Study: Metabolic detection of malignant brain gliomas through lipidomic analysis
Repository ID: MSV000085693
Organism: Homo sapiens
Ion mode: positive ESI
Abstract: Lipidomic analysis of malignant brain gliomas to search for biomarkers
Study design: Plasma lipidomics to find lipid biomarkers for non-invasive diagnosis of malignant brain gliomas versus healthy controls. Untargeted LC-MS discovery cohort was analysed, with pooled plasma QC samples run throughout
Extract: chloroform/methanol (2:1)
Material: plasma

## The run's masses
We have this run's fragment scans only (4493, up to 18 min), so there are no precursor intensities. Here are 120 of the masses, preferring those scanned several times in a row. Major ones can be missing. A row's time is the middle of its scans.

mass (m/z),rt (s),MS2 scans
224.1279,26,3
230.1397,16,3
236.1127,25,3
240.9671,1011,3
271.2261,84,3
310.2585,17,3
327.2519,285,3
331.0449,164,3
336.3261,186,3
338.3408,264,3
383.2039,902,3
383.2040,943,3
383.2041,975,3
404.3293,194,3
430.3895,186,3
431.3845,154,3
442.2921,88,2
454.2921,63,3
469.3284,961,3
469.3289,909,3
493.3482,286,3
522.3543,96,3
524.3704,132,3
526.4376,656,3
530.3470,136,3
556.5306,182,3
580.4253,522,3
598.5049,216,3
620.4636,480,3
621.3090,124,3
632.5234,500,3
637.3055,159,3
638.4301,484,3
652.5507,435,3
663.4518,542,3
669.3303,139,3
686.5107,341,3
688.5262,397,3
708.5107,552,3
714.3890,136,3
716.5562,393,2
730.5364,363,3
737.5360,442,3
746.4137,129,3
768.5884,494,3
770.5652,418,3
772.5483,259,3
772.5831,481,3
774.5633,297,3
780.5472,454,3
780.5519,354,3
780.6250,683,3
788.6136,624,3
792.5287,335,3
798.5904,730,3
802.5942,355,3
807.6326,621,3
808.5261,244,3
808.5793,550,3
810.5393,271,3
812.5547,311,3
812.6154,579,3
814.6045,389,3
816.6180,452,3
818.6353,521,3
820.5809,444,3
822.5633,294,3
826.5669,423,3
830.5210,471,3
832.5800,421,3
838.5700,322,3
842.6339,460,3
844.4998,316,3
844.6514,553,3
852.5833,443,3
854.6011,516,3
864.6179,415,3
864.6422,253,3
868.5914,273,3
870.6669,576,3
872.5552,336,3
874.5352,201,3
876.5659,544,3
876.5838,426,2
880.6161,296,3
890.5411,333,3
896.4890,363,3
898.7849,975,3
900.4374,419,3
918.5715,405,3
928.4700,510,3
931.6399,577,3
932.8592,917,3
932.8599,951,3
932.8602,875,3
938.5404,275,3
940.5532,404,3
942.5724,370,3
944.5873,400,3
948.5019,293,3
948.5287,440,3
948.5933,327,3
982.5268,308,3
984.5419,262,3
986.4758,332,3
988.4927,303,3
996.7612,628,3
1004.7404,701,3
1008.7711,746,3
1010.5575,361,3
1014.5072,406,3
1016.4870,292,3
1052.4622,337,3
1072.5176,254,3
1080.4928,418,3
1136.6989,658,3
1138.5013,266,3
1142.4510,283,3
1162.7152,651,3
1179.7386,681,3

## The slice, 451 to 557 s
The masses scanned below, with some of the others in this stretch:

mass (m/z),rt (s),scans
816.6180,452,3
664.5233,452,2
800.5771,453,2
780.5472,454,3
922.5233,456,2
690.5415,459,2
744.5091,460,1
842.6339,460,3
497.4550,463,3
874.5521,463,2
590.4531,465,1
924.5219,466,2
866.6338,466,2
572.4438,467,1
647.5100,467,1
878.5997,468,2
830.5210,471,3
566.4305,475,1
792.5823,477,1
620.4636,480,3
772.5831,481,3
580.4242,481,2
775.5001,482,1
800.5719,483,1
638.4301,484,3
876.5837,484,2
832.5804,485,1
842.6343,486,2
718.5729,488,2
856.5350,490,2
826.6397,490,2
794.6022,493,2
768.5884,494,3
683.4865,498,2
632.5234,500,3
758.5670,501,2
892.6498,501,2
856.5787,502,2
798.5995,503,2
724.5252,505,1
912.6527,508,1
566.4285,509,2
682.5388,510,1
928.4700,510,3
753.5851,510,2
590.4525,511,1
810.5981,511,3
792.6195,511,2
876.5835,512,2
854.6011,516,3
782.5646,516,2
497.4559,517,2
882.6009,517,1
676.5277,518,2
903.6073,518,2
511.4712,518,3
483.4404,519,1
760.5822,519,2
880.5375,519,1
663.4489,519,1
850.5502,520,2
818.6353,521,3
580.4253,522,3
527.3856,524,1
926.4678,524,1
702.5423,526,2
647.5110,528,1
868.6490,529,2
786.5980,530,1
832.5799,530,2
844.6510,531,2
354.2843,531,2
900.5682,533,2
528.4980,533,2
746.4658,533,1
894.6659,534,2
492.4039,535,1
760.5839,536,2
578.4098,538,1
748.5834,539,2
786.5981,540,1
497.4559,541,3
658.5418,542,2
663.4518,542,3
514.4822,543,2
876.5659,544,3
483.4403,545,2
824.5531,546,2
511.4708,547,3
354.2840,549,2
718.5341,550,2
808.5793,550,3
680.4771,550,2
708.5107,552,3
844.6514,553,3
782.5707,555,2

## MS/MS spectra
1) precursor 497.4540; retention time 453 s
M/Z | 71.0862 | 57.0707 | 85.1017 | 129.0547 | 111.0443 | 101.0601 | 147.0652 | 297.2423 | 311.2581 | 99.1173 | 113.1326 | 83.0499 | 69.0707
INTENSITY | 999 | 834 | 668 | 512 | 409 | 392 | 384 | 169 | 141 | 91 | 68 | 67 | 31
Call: Ion formula C31H61O4+; adduct and structure open. Estimated probability 0.99. Class: Fatty Acyls.
Assigned peaks: 311.2581 = C19H35O3+ | 297.2423 = C18H33O3+ | 147.0652 = C6H11O4+ | 129.0547 = C6H9O3+ | 113.1326 = C8H17+ | 111.0443 = C6H7O2+ | 101.0601 = C5H9O2+ | 99.1173 = C7H15+ | 85.1017 = C6H13+ | 83.0499 = C5H7O+ | 71.0862 = C5H11+ | 57.0707 = C4H9+

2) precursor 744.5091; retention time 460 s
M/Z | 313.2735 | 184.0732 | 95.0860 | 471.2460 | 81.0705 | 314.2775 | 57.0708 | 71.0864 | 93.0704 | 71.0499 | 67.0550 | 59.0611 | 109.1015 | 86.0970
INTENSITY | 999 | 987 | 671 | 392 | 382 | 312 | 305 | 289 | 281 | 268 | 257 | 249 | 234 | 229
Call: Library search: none. No confident formula. Low-mass fragments fit 109.1015 C8H13+, 95.0860 C7H11+, 93.0704 C7H9+, 86.0970 C5H12N+, 81.0705 C6H9+, 71.0864 C5H11+, 71.0499 C4H7O+, 67.0550 C5H7+, 59.0611 C2H7N2+, 57.0708 C4H9+.

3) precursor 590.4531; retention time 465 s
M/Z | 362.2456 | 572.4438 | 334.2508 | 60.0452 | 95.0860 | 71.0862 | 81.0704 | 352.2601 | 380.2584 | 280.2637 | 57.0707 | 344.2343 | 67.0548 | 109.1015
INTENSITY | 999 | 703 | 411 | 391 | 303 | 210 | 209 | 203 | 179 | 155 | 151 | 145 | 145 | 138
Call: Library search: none. Formula candidates: C32H65NO6P+ 0.87; C34H60N3O5+ 0.13. The first would be C32H64NO6P as [M+H]+. If C32H65NO6P+: assigned ions: 572.4438 C32H63NO5P+, 380.2584 C18H39NO5P+, 362.2456 C18H37NO4P+, 344.2343 C18H35NO3P+, 334.2508 C17H37NO3P+, 280.2637 C18H34NO+, 109.1015 C8H13+, 95.0860 C7H11+, 81.0704 C6H9+, 71.0862 C5H11+, 67.0548 C5H7+, 60.0452 C2H6NO+, 57.0707 C4H9+. Mass differences fit H2O to 572.4438.

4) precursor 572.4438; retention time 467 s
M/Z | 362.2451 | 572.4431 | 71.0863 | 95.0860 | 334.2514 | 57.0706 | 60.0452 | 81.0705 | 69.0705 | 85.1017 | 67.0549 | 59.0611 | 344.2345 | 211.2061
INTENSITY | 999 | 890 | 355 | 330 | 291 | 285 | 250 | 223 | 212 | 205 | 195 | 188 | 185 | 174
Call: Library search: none. No confident formula. Low-mass fragments fit 95.0860 C7H11+, 85.1017 C6H13+, 81.0705 C6H9+, 71.0863 C5H11+, 69.0705 C5H9+, 67.0549 C5H7+, 60.0452 C2H6NO+, 59.0611 C2H7N2+, 57.0706 C4H9+.

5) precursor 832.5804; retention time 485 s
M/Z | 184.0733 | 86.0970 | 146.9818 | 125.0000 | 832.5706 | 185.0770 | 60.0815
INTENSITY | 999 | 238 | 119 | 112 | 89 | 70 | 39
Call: Ion formula C46H84NNaO8P+; adduct and structure open. Estimated probability 0.96. Class: Glycerophospholipids. Another ion of the same compound would help confirm this.
Assigned peaks: 146.9818 = C2H5NaO4P+ | 86.0970 = C5H12N+

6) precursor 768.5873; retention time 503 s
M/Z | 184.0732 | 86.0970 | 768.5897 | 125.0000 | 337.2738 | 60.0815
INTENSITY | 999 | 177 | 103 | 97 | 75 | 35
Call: Ion formula C44H83NO7P+; adduct and structure open. Estimated probability 0.96. Class: Glycerophospholipids.
Assigned peaks: 768.5897 = precursor | 337.2738 = C21H37O3+ | 184.0732 = C5H15NO4P+ | 125.0000 = C2H6O4P+ | 86.0970 = C5H12N+

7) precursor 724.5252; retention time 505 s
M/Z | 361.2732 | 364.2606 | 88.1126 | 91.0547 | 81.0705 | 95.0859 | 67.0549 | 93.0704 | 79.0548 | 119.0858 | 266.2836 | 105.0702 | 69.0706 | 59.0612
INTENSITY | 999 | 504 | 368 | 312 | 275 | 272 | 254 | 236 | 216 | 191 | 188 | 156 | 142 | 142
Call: Ion formula C41H75NO7P+; adduct and structure open. Estimated probability 1.00. Class: Glycerophospholipids.
Assigned peaks: 364.2606 = C18H39NO4P+ | 361.2732 = C23H37O3+ | 266.2836 = C18H36N+ | 119.0858 = C9H11+ | 105.0702 = C8H9+ | 95.0859 = C7H11+ | 93.0704 = C7H9+ | 91.0547 = C7H7+ | 88.1126 = C5H14N+ | 81.0705 = C6H9+ | 79.0548 = C6H7+ | 69.0706 = C5H9+ | 67.0549 = C5H7+

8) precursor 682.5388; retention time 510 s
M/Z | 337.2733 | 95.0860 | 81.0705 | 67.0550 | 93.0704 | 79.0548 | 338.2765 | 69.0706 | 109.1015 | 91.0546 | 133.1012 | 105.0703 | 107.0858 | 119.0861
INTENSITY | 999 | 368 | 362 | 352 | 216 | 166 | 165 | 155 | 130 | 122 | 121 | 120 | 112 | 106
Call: [M+NH4]+ of DG 18:2_22:6, C43H68O5 (rule-based lipid annotation).
Assigned peaks: 337.2733 = C21H37O3+ | 133.1012 = C10H13+ | 119.0861 = C9H11+ | 109.1015 = C8H13+ | 107.0858 = C8H11+ | 105.0703 = C8H9+ | 95.0860 = C7H11+ | 93.0704 = C7H9+ | 91.0546 = C7H7+ | 81.0705 = C6H9+ | 79.0548 = C6H7+ | 69.0706 = C5H9+ | 67.0550 = C5H7+

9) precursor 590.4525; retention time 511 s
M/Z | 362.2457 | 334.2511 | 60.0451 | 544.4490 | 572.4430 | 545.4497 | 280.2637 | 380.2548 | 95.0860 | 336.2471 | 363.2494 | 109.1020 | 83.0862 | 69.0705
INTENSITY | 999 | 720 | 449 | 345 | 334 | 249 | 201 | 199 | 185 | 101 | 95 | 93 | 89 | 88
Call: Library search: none. Formula candidates: C34H60N3O5+ 0.48. Mass differences fit H2O to 572.4430, CH2O2 to 544.4490. Low-mass fragments fit 109.1020 C8H13+, 95.0860 C7H11+, 83.0862 C6H11+, 69.0705 C5H9+, 60.0451 C2H6NO+.

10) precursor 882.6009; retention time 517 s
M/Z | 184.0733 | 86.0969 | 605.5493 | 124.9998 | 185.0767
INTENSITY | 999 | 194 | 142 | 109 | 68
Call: phosphatidylcholine; PC 44:10; C52H84NO8P; [M+H]+.
Assigned peaks: 605.5493 = C39H73O4+ | 184.0733 = C5H15NO4P+ | 124.9998 = C2H6O4P+ | 86.0969 = C5H12N+

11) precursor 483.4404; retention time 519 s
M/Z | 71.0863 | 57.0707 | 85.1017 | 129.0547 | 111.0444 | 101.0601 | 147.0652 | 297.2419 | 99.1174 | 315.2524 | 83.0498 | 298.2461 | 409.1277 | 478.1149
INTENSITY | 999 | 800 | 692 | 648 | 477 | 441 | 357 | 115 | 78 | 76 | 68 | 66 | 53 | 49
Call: C30H59O4+; most likely C30H58O4 as [M+H]+. No structure assigned. Estimated probability 0.98. Class: Fatty Acyls.
Assigned peaks: 315.2524 = C18H35O4+ | 297.2419 = C18H33O3+ | 147.0652 = C6H11O4+ | 129.0547 = C6H9O3+ | 111.0444 = C6H7O2+ | 101.0601 = C5H9O2+ | 99.1174 = C7H15+ | 85.1017 = C6H13+ | 83.0498 = C5H7O+ | 71.0863 = C5H11+ | 57.0707 = C4H9+
Candidates for C30H58O4 [M+H]+, with the chance of each: bis(10-methylundecyl) hexanedioate, CC(C)CCCCCCCCCOC(=O)CCCCC(=O)OCCCCCCCCCC(C)C 24% | didodecyl hexanedioate, CCCCCCCCCCCCOC(=O)CCCCC(=O)OCCCCCCCCCCCC 9% | bis(2-ethyldecyl) hexanedioate, CCCCCCCCC(CC)COC(=O)CCCCC(=O)OCC(CC)CCCCCCCC 5% | bis(2-butyloctyl) hexanedioate, CCCCCCC(CCCC)COC(=O)CCCCC(=O)OCC(CCCC)CCCCCC 4% | something else 58%

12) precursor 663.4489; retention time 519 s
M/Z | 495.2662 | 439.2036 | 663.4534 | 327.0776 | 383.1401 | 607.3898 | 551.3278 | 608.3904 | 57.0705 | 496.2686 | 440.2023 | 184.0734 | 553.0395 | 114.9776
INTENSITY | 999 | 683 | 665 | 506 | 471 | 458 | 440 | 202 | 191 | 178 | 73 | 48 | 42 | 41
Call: Tentative: Tris(2,4-di-tert-butylphenyl)phosphate (C42H63O4P, [M+H]+), CC(C)(C)c1ccc(OP(=O)(Oc2ccc(C(C)(C)C)cc2C(C)(C)C)Oc2ccc(C(C)(C)C)cc2C(C)(C)C)c(C(C)(C)C)c1, or a close isomer.
Assigned peaks: 663.4534 = precursor | 607.3898 = C38H56O4P+ (loss of C4H8) | 551.3278 = C34H48O4P+ | 495.2662 = C30H40O4P+ | 439.2036 = C26H32O4P+ | 383.1401 = C22H24O4P+ | 327.0776 = C18H16O4P+

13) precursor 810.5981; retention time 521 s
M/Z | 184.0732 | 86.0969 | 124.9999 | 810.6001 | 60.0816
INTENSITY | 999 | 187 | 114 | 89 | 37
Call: Fragments are those of a phosphatidylcholine. Mass fits PC 38:4, C46H84NO8P, as [M+H]+.
Assigned peaks: 810.6001 = precursor | 184.0732 = C5H15NO4P+ | 124.9999 = C2H6O4P+ | 86.0969 = C5H12N+

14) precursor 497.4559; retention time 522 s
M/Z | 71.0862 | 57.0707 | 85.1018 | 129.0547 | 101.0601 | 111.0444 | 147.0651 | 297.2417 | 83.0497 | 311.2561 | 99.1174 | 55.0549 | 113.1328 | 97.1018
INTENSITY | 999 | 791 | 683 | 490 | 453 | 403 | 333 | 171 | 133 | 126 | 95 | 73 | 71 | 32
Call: Ion formula C31H61O4+; adduct and structure open. Estimated probability 0.99. Class: Fatty Acyls.
Assigned peaks: 297.2417 = C18H33O3+ | 147.0651 = C6H11O4+ | 129.0547 = C6H9O3+ | 113.1328 = C8H17+ | 111.0444 = C6H7O2+ | 101.0601 = C5H9O2+ | 99.1174 = C7H15+ | 85.1018 = C6H13+ | 83.0497 = C5H7O+ | 71.0862 = C5H11+ | 57.0707 = C4H9+ | 55.0549 = C4H7+

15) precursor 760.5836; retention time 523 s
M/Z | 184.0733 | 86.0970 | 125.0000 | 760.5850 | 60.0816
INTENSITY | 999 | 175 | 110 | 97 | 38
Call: Level 3: PC 34:1 | C42H82NO8P | [M+H]+.
Assigned peaks: 760.5850 = precursor | 184.0733 = C5H15NO4P+ | 125.0000 = C2H6O4P+ | 86.0970 = C5H12N+

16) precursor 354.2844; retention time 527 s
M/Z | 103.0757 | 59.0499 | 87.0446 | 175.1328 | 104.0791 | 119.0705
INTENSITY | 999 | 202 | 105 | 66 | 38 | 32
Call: C17H40NO6+; most likely C17H36O6 as [M+NH4]+. No structure assigned. Estimated probability 0.95. Class: Organooxygen compounds.
Assigned peaks: 175.1328 = C9H19O3+ | 103.0757 = C5H11O2+ | 87.0446 = C4H7O2+ | 59.0499 = C3H7O+
Candidates for C17H36O6 [M+NH4]+, with the chance of each: CCCCOCCOCCOCOCCOCCOCCCC 42% | something else 58%

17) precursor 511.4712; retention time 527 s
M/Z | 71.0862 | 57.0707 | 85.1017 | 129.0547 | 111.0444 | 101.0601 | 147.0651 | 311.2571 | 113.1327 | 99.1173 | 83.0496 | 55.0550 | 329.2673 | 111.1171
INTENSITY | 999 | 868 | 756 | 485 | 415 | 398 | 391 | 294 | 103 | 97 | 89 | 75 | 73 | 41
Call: Ion formula C32H63O4+; adduct and structure open. Estimated probability 0.98.
Assigned peaks: 147.0651 = C6H11O4+ | 129.0547 = C6H9O3+ | 113.1327 = C8H17+ | 111.1171 = C8H15+ | 111.0444 = C6H7O2+ | 101.0601 = C5H9O2+ | 99.1173 = C7H15+ | 85.1017 = C6H13+ | 83.0496 = C5H7O+ | 71.0862 = C5H11+ | 57.0707 = C4H9+ | 55.0550 = C4H7+

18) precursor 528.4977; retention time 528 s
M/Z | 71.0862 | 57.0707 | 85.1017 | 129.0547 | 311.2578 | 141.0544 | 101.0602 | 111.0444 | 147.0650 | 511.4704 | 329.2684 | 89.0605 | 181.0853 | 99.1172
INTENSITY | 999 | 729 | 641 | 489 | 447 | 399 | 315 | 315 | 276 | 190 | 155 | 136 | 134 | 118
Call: C32H66NO4+; most likely C32H62O4 as [M+NH4]+. No structure assigned. Estimated probability 0.96. Class: Fatty Acyls.
Assigned peaks: 329.2684 = C19H37O4+ | 147.0650 = C6H11O4+ | 141.0544 = C7H9O3+ | 129.0547 = C6H9O3+ | 111.0444 = C6H7O2+ | 101.0602 = C5H9O2+ | 99.1172 = C7H15+ | 85.1017 = C6H13+ | 71.0862 = C5H11+ | 57.0707 = C4H9+
Candidates for C32H62O4 [M+NH4]+, with the chance of each: bis(11-methyldodecyl) hexanedioate, CC(C)CCCCCCCCCCOC(=O)CCCCC(=O)OCCCCCCCCCCC(C)C 23% | ditridecyl hexanedioate, CCCCCCCCCCCCCOC(=O)CCCCC(=O)OCCCCCCCCCCCCC 6% | bis(3-butylnonyl) hexanedioate, CCCCCCC(CCCC)CCOC(=O)CCCCC(=O)OCCC(CCCC)CCCCCC 5% | something else 66%

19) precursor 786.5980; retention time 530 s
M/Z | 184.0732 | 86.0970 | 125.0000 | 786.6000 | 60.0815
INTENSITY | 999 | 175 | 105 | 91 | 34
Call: [M+H]+ of PC 36:2, C44H84NO8P (rule-based lipid annotation).
Assigned peaks: 786.6000 = precursor | 184.0732 = C5H15NO4P+ | 125.0000 = C2H6O4P+ | 86.0970 = C5H12N+

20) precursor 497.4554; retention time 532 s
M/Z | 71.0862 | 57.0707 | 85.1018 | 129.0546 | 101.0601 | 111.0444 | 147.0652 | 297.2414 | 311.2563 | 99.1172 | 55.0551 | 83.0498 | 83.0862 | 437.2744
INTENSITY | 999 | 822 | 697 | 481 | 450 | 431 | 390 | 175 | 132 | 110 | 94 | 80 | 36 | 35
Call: Ion formula C31H61O4+; adduct and structure open. Estimated probability 0.99.
Assigned peaks: 147.0652 = C6H11O4+ | 129.0546 = C6H9O3+ | 111.0444 = C6H7O2+ | 101.0601 = C5H9O2+ | 99.1172 = C7H15+ | 85.1018 = C6H13+ | 83.0498 = C5H7O+ | 71.0862 = C5H11+ | 57.0707 = C4H9+ | 55.0551 = C4H7+

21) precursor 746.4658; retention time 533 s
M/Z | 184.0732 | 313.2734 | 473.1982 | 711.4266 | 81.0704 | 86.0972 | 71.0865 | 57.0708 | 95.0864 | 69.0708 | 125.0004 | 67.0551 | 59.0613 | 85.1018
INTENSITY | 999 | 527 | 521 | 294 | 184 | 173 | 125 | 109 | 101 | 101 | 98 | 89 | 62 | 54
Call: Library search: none. No confident formula. Low-mass fragments fit 95.0864 C7H11+, 86.0972 C5H12N+, 85.1018 C6H13+, 81.0704 C6H9+, 71.0865 C5H11+, 69.0708 C5H9+, 67.0551 C5H7+, 59.0613 C2H7N2+, 57.0708 C4H9+.

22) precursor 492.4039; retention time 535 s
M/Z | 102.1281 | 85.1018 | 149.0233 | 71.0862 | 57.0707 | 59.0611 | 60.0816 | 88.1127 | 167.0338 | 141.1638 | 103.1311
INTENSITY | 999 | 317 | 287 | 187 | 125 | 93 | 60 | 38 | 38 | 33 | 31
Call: Ion formula C30H54NO4+; adduct and structure open. Estimated probability 0.97. Class: Benzene and substituted derivatives.
Assigned peaks: 149.0233 = C8H5O3+ | 85.1018 = C6H13+ | 71.0862 = C5H11+ | 57.0707 = C4H9+

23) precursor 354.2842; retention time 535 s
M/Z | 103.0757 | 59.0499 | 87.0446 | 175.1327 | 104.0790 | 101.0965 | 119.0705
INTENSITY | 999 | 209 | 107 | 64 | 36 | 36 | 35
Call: C17H40NO6+; most likely C17H36O6 as [M+NH4]+. No structure assigned. Estimated probability 0.95. Class: Organooxygen compounds.
Assigned peaks: 175.1327 = C9H19O3+ | 103.0757 = C5H11O2+ | 87.0446 = C4H7O2+ | 59.0499 = C3H7O+
Candidates for C17H36O6 [M+NH4]+, with the chance of each: CCCCOCCOCCOCOCCOCCOCCCC 42% | something else 58%

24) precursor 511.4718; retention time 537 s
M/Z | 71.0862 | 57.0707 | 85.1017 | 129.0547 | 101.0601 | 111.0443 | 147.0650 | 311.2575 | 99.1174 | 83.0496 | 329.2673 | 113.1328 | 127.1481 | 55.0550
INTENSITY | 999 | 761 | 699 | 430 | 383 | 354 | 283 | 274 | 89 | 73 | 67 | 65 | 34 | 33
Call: Ion formula C32H63O4+; adduct and structure open. Estimated probability 0.99. Class: Fatty Acyls.
Assigned peaks: 311.2575 = C19H35O3+ | 147.0650 = C6H11O4+ | 129.0547 = C6H9O3+ | 113.1328 = C8H17+ | 111.0443 = C6H7O2+ | 101.0601 = C5H9O2+ | 99.1174 = C7H15+ | 85.1017 = C6H13+ | 83.0496 = C5H7O+ | 71.0862 = C5H11+ | 57.0707 = C4H9+

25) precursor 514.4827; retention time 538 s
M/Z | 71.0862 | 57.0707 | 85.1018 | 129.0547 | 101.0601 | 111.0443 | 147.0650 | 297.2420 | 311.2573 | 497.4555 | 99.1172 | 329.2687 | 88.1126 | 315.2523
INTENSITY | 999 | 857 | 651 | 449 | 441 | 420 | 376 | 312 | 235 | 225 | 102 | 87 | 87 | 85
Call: Ion formula C31H64NO4+; adduct and structure open. Estimated probability 1.00. Class: Fatty Acyls.
Assigned peaks: 497.4555 = C31H61O4+ (loss of NH3) | 329.2687 = C19H37O4+ | 315.2523 = C18H35O4+ | 147.0650 = C6H11O4+ | 129.0547 = C6H9O3+ | 111.0443 = C6H7O2+ | 101.0601 = C5H9O2+ | 99.1172 = C7H15+ | 85.1018 = C6H13+ | 71.0862 = C5H11+ | 57.0707 = C4H9+

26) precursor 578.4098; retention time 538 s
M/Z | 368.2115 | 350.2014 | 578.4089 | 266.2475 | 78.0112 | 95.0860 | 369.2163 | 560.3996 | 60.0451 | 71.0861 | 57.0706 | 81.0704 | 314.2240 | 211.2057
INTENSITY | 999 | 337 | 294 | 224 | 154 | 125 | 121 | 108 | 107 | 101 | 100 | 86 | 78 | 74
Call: Level 4: C30H61NO5P2 | [M+H]+.
Assigned peaks: 578.4089 = precursor | 560.3996 = C30H60NO4P2+ (loss of H2O) | 368.2115 = C16H36NO4P2+ | 350.2014 = C16H34NO3P2+ | 266.2475 = C17H32NO+ | 211.2057 = C14H27O+ | 95.0860 = C7H11+ | 81.0704 = C6H9+ | 71.0861 = C5H11+ | 60.0451 = C2H6NO+ | 57.0706 = C4H9+

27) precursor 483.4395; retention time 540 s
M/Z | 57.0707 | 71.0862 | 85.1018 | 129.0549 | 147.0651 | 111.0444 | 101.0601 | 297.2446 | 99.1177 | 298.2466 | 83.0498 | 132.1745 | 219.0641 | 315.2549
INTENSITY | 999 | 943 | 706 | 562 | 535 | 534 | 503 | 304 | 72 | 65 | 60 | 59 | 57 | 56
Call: C30H59O4+; most likely C30H58O4 as [M+H]+. No structure assigned. Estimated probability 0.98. Class: Fatty Acyls.
Assigned peaks: 315.2549 = C18H35O4+ | 297.2446 = C18H33O3+ | 147.0651 = C6H11O4+ | 129.0549 = C6H9O3+ | 111.0444 = C6H7O2+ | 101.0601 = C5H9O2+ | 99.1177 = C7H15+ | 85.1018 = C6H13+ | 83.0498 = C5H7O+ | 71.0862 = C5H11+ | 57.0707 = C4H9+
Candidates for C30H58O4 [M+H]+, with the chance of each: bis(10-methylundecyl) hexanedioate, CC(C)CCCCCCCCCOC(=O)CCCCC(=O)OCCCCCCCCCC(C)C 24% | didodecyl hexanedioate, CCCCCCCCCCCCOC(=O)CCCCC(=O)OCCCCCCCCCCCC 9% | bis(2-ethyldecyl) hexanedioate, CCCCCCCCC(CC)COC(=O)CCCCC(=O)OCC(CC)CCCCCCCC 5% | bis(2-butyloctyl) hexanedioate, CCCCCCC(CCCC)COC(=O)CCCCC(=O)OCC(CCCC)CCCCCC 4% | something else 58%

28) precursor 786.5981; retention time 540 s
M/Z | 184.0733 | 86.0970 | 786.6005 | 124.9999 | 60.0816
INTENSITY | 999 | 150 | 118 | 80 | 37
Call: Lipid: PC 36:2 (C44H84NO8P, [M+H]+). Sum composition; the individual chains are not resolved.
Assigned peaks: 786.6005 = precursor | 184.0733 = C5H15NO4P+ | 124.9999 = C2H6O4P+ | 86.0970 = C5H12N+

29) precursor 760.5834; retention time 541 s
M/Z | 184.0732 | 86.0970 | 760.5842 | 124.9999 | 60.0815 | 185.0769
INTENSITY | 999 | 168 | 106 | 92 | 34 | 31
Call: [M+H]+ of PC 34:1, C42H82NO8P (rule-based lipid annotation).
Assigned peaks: 760.5842 = precursor | 184.0732 = C5H15NO4P+ | 124.9999 = C2H6O4P+ | 86.0970 = C5H12N+

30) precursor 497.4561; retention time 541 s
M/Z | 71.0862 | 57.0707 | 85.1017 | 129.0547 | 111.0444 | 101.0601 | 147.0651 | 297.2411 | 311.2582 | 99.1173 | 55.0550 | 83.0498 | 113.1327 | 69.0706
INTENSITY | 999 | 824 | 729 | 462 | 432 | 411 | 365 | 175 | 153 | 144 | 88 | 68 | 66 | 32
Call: Ion formula C31H61O4+; adduct and structure open. Estimated probability 0.99. Class: Fatty Acyls.
Assigned peaks: 311.2582 = C19H35O3+ | 147.0651 = C6H11O4+ | 129.0547 = C6H9O3+ | 113.1327 = C8H17+ | 111.0444 = C6H7O2+ | 101.0601 = C5H9O2+ | 99.1173 = C7H15+ | 85.1017 = C6H13+ | 83.0498 = C5H7O+ | 71.0862 = C5H11+ | 57.0707 = C4H9+ | 55.0550 = C4H7+

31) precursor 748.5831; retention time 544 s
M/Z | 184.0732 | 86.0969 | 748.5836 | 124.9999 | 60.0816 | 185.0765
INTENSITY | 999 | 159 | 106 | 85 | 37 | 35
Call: Fragments are those of a phosphatidylcholine. Mass fits PC 33:0, C41H82NO8P, as [M+H]+.
Assigned peaks: 748.5836 = precursor | 184.0732 = C5H15NO4P+ | 124.9999 = C2H6O4P+ | 86.0969 = C5H12N+

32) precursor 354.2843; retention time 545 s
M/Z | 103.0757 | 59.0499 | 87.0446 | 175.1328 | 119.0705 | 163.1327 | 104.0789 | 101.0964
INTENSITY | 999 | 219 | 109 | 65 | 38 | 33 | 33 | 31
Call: C17H40NO6+; most likely C17H36O6 as [M+NH4]+. No structure assigned. Estimated probability 0.95. Class: Organooxygen compounds.
Assigned peaks: 175.1328 = C9H19O3+ | 103.0757 = C5H11O2+ | 87.0446 = C4H7O2+ | 59.0499 = C3H7O+
Candidates for C17H36O6 [M+NH4]+, with the chance of each: CCCCOCCOCCOCOCCOCCOCCCC 42% | something else 58%

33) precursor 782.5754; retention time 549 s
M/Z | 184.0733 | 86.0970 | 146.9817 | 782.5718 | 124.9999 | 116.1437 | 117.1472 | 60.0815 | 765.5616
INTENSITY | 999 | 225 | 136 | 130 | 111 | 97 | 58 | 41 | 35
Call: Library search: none. No confident formula. Low-mass fragments fit 116.1437 C7H18N+, 86.0970 C5H12N+.

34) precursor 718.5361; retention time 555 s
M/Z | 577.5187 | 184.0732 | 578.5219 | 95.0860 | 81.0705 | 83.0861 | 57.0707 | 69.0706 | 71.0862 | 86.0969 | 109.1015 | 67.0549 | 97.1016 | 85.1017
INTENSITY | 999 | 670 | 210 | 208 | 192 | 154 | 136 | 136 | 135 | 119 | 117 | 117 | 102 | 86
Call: Ion formula C39H77NO8P+; adduct and structure open. Estimated probability 0.98. Class: Glycerophospholipids.
Assigned peaks: 577.5187 = C37H69O4+ | 184.0732 = C5H15NO4P+ | 109.1015 = C8H13+ | 97.1016 = C7H13+ | 95.0860 = C7H11+ | 86.0969 = C5H12N+ | 85.1017 = C6H13+ | 83.0861 = C6H11+ | 81.0705 = C6H9+ | 71.0862 = C5H11+ | 69.0706 = C5H9+ | 67.0549 = C5H7+ | 57.0707 = C4H9+

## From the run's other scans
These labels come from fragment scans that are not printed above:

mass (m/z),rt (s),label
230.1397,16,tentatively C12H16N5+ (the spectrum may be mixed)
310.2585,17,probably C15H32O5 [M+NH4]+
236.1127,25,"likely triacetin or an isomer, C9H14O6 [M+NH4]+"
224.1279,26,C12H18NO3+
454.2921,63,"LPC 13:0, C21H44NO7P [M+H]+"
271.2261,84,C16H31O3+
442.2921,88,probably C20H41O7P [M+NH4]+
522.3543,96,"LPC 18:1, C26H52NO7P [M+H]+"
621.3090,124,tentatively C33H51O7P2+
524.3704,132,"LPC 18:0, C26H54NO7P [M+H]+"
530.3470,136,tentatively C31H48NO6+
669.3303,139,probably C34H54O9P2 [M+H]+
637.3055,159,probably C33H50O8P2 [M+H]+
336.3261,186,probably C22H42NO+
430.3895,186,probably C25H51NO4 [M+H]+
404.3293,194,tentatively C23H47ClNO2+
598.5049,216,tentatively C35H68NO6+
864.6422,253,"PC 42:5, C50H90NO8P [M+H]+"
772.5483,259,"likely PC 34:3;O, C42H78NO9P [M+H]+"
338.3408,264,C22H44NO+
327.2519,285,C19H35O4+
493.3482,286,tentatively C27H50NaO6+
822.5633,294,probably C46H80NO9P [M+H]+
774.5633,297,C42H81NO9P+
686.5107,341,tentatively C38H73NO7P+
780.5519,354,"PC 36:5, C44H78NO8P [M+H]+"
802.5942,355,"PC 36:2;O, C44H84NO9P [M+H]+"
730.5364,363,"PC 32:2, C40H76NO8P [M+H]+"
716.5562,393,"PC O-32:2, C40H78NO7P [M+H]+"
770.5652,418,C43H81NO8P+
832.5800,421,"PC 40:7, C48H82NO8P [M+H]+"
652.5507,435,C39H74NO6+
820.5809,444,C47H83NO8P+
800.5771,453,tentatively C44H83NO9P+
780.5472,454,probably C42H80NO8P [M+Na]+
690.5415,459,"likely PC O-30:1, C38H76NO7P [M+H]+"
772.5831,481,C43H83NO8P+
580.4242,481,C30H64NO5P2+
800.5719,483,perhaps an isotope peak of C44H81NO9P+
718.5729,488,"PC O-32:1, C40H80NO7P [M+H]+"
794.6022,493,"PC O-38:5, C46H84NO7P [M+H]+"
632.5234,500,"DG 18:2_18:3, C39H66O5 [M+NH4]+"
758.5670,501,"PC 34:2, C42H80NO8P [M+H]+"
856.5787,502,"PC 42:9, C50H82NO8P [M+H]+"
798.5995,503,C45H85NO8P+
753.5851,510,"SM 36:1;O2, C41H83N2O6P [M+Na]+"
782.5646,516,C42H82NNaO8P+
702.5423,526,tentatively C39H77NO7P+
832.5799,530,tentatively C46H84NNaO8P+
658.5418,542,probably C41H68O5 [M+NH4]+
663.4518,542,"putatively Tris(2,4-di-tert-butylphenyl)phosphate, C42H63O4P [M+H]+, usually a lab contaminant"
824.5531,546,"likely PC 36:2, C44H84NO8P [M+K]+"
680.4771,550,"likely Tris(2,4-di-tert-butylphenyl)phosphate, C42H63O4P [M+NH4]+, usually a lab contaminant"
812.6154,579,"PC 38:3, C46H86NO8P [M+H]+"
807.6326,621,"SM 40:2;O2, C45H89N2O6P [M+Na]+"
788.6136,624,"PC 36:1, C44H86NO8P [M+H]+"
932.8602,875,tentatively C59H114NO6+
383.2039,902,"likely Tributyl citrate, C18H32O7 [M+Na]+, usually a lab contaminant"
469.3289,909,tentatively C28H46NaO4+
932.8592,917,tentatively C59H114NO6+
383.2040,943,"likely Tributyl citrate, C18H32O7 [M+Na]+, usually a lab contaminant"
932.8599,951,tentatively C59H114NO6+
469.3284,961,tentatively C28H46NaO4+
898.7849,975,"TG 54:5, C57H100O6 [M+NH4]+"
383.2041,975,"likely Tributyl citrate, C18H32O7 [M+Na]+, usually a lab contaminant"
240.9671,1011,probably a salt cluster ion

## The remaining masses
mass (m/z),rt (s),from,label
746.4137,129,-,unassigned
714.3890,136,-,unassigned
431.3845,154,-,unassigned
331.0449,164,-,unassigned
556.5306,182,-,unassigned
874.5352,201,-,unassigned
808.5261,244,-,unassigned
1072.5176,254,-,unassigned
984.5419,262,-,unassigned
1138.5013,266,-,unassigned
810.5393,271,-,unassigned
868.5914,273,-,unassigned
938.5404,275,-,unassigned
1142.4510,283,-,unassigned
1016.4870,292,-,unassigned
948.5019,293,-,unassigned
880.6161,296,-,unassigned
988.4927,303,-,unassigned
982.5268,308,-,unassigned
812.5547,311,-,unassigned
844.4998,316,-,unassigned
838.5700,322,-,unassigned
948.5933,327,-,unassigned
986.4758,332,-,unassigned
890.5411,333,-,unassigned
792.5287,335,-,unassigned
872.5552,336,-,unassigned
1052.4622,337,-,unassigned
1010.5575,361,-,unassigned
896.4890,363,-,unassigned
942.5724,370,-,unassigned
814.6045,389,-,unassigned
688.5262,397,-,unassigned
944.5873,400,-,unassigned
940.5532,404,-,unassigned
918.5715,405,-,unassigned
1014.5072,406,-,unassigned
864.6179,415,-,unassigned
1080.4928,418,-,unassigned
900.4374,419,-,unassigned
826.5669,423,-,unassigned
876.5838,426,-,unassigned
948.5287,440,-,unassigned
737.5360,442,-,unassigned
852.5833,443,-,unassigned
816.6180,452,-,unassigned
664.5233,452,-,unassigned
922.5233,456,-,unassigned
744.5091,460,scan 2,unassigned
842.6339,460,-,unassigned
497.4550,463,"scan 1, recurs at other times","C31H61O4+ (perhaps background, or a peak's tail)"
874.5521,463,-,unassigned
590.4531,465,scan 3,unassigned
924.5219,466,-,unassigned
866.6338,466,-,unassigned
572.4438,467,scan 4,unassigned
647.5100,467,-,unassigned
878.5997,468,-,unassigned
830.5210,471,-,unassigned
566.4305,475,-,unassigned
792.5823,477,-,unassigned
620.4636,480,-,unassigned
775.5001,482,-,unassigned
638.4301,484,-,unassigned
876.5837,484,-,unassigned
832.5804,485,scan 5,probably C46H84NNaO8P+
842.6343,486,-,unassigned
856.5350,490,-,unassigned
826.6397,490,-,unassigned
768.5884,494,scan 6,C44H83NO7P+
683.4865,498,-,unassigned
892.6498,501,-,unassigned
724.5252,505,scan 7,C41H75NO7P+
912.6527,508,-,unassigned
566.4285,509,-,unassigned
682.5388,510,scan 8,"DG 18:2_22:6, C43H68O5 [M+NH4]+"
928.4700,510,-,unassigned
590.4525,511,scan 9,unassigned
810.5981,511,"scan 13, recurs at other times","PC 38:4, C46H84NO8P [M+H]+ (perhaps background, or a peak's tail)"
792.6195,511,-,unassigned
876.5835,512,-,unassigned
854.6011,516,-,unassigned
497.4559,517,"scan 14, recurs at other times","C31H61O4+ (perhaps background, or a peak's tail)"
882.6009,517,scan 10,"PC 44:10, C52H84NO8P [M+H]+"
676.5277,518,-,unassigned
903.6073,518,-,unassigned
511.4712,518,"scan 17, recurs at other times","C32H63O4+ (perhaps background, or a peak's tail)"
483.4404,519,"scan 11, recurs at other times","probably C30H58O4 [M+H]+ (perhaps background, or a peak's tail)"
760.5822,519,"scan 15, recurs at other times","PC 34:1, C42H82NO8P [M+H]+ (perhaps background, or a peak's tail)"
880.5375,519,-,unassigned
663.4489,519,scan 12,"tentatively Tris(2,4-di-tert-butylphenyl)phosphate or an isomer, C42H63O4P [M+H]+, usually a lab contaminant"
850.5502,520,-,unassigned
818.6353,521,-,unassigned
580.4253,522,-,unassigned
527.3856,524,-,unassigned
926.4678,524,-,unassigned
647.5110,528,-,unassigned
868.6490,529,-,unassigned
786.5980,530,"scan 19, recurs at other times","PC 36:2, C44H84NO8P [M+H]+ (perhaps background, or a peak's tail)"
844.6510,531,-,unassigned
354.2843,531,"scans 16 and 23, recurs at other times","probably C17H36O6 [M+NH4]+ (perhaps background, or a peak's tail)"
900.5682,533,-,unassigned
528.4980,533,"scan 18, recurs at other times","probably C32H62O4 [M+NH4]+ (perhaps background, or a peak's tail)"
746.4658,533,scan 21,unassigned
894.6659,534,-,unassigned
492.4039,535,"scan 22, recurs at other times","C30H54NO4+ (perhaps background, or a peak's tail)"
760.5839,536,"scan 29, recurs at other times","PC 34:1, C42H82NO8P [M+H]+ (perhaps background, or a peak's tail)"
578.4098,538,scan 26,probably C30H61NO5P2 [M+H]+
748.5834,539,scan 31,"PC 33:0, C41H82NO8P [M+H]+"
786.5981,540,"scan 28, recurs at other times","PC 36:2, C44H84NO8P [M+H]+ (perhaps background, or a peak's tail)"
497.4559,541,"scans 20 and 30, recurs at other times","C31H61O4+ (perhaps background, or a peak's tail)"
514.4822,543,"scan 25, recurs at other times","C31H64NO4+ (perhaps background, or a peak's tail)"
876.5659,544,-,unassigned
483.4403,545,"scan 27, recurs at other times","probably C30H58O4 [M+H]+ (perhaps background, or a peak's tail)"
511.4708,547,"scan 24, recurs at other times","C32H63O4+ (perhaps background, or a peak's tail)"
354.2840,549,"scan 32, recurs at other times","probably C17H36O6 [M+NH4]+ (perhaps background, or a peak's tail)"
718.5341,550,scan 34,C39H77NO8P+
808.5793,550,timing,probably [M+Na]+ of the molecule that gives 824.5531 (likely PC 36:2)
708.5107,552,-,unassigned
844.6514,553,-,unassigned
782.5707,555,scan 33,unassigned
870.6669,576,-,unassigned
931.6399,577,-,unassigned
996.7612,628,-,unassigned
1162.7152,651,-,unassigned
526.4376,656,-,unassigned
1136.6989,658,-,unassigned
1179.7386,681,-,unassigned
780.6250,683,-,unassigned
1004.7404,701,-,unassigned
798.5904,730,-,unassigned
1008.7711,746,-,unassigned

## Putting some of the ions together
- At 546 s, 2 masses probably come from one molecule, likely PC 36:2 (C44H84NO8P): 824.5531 [M+K]+ and 808.5793 [M+Na]+.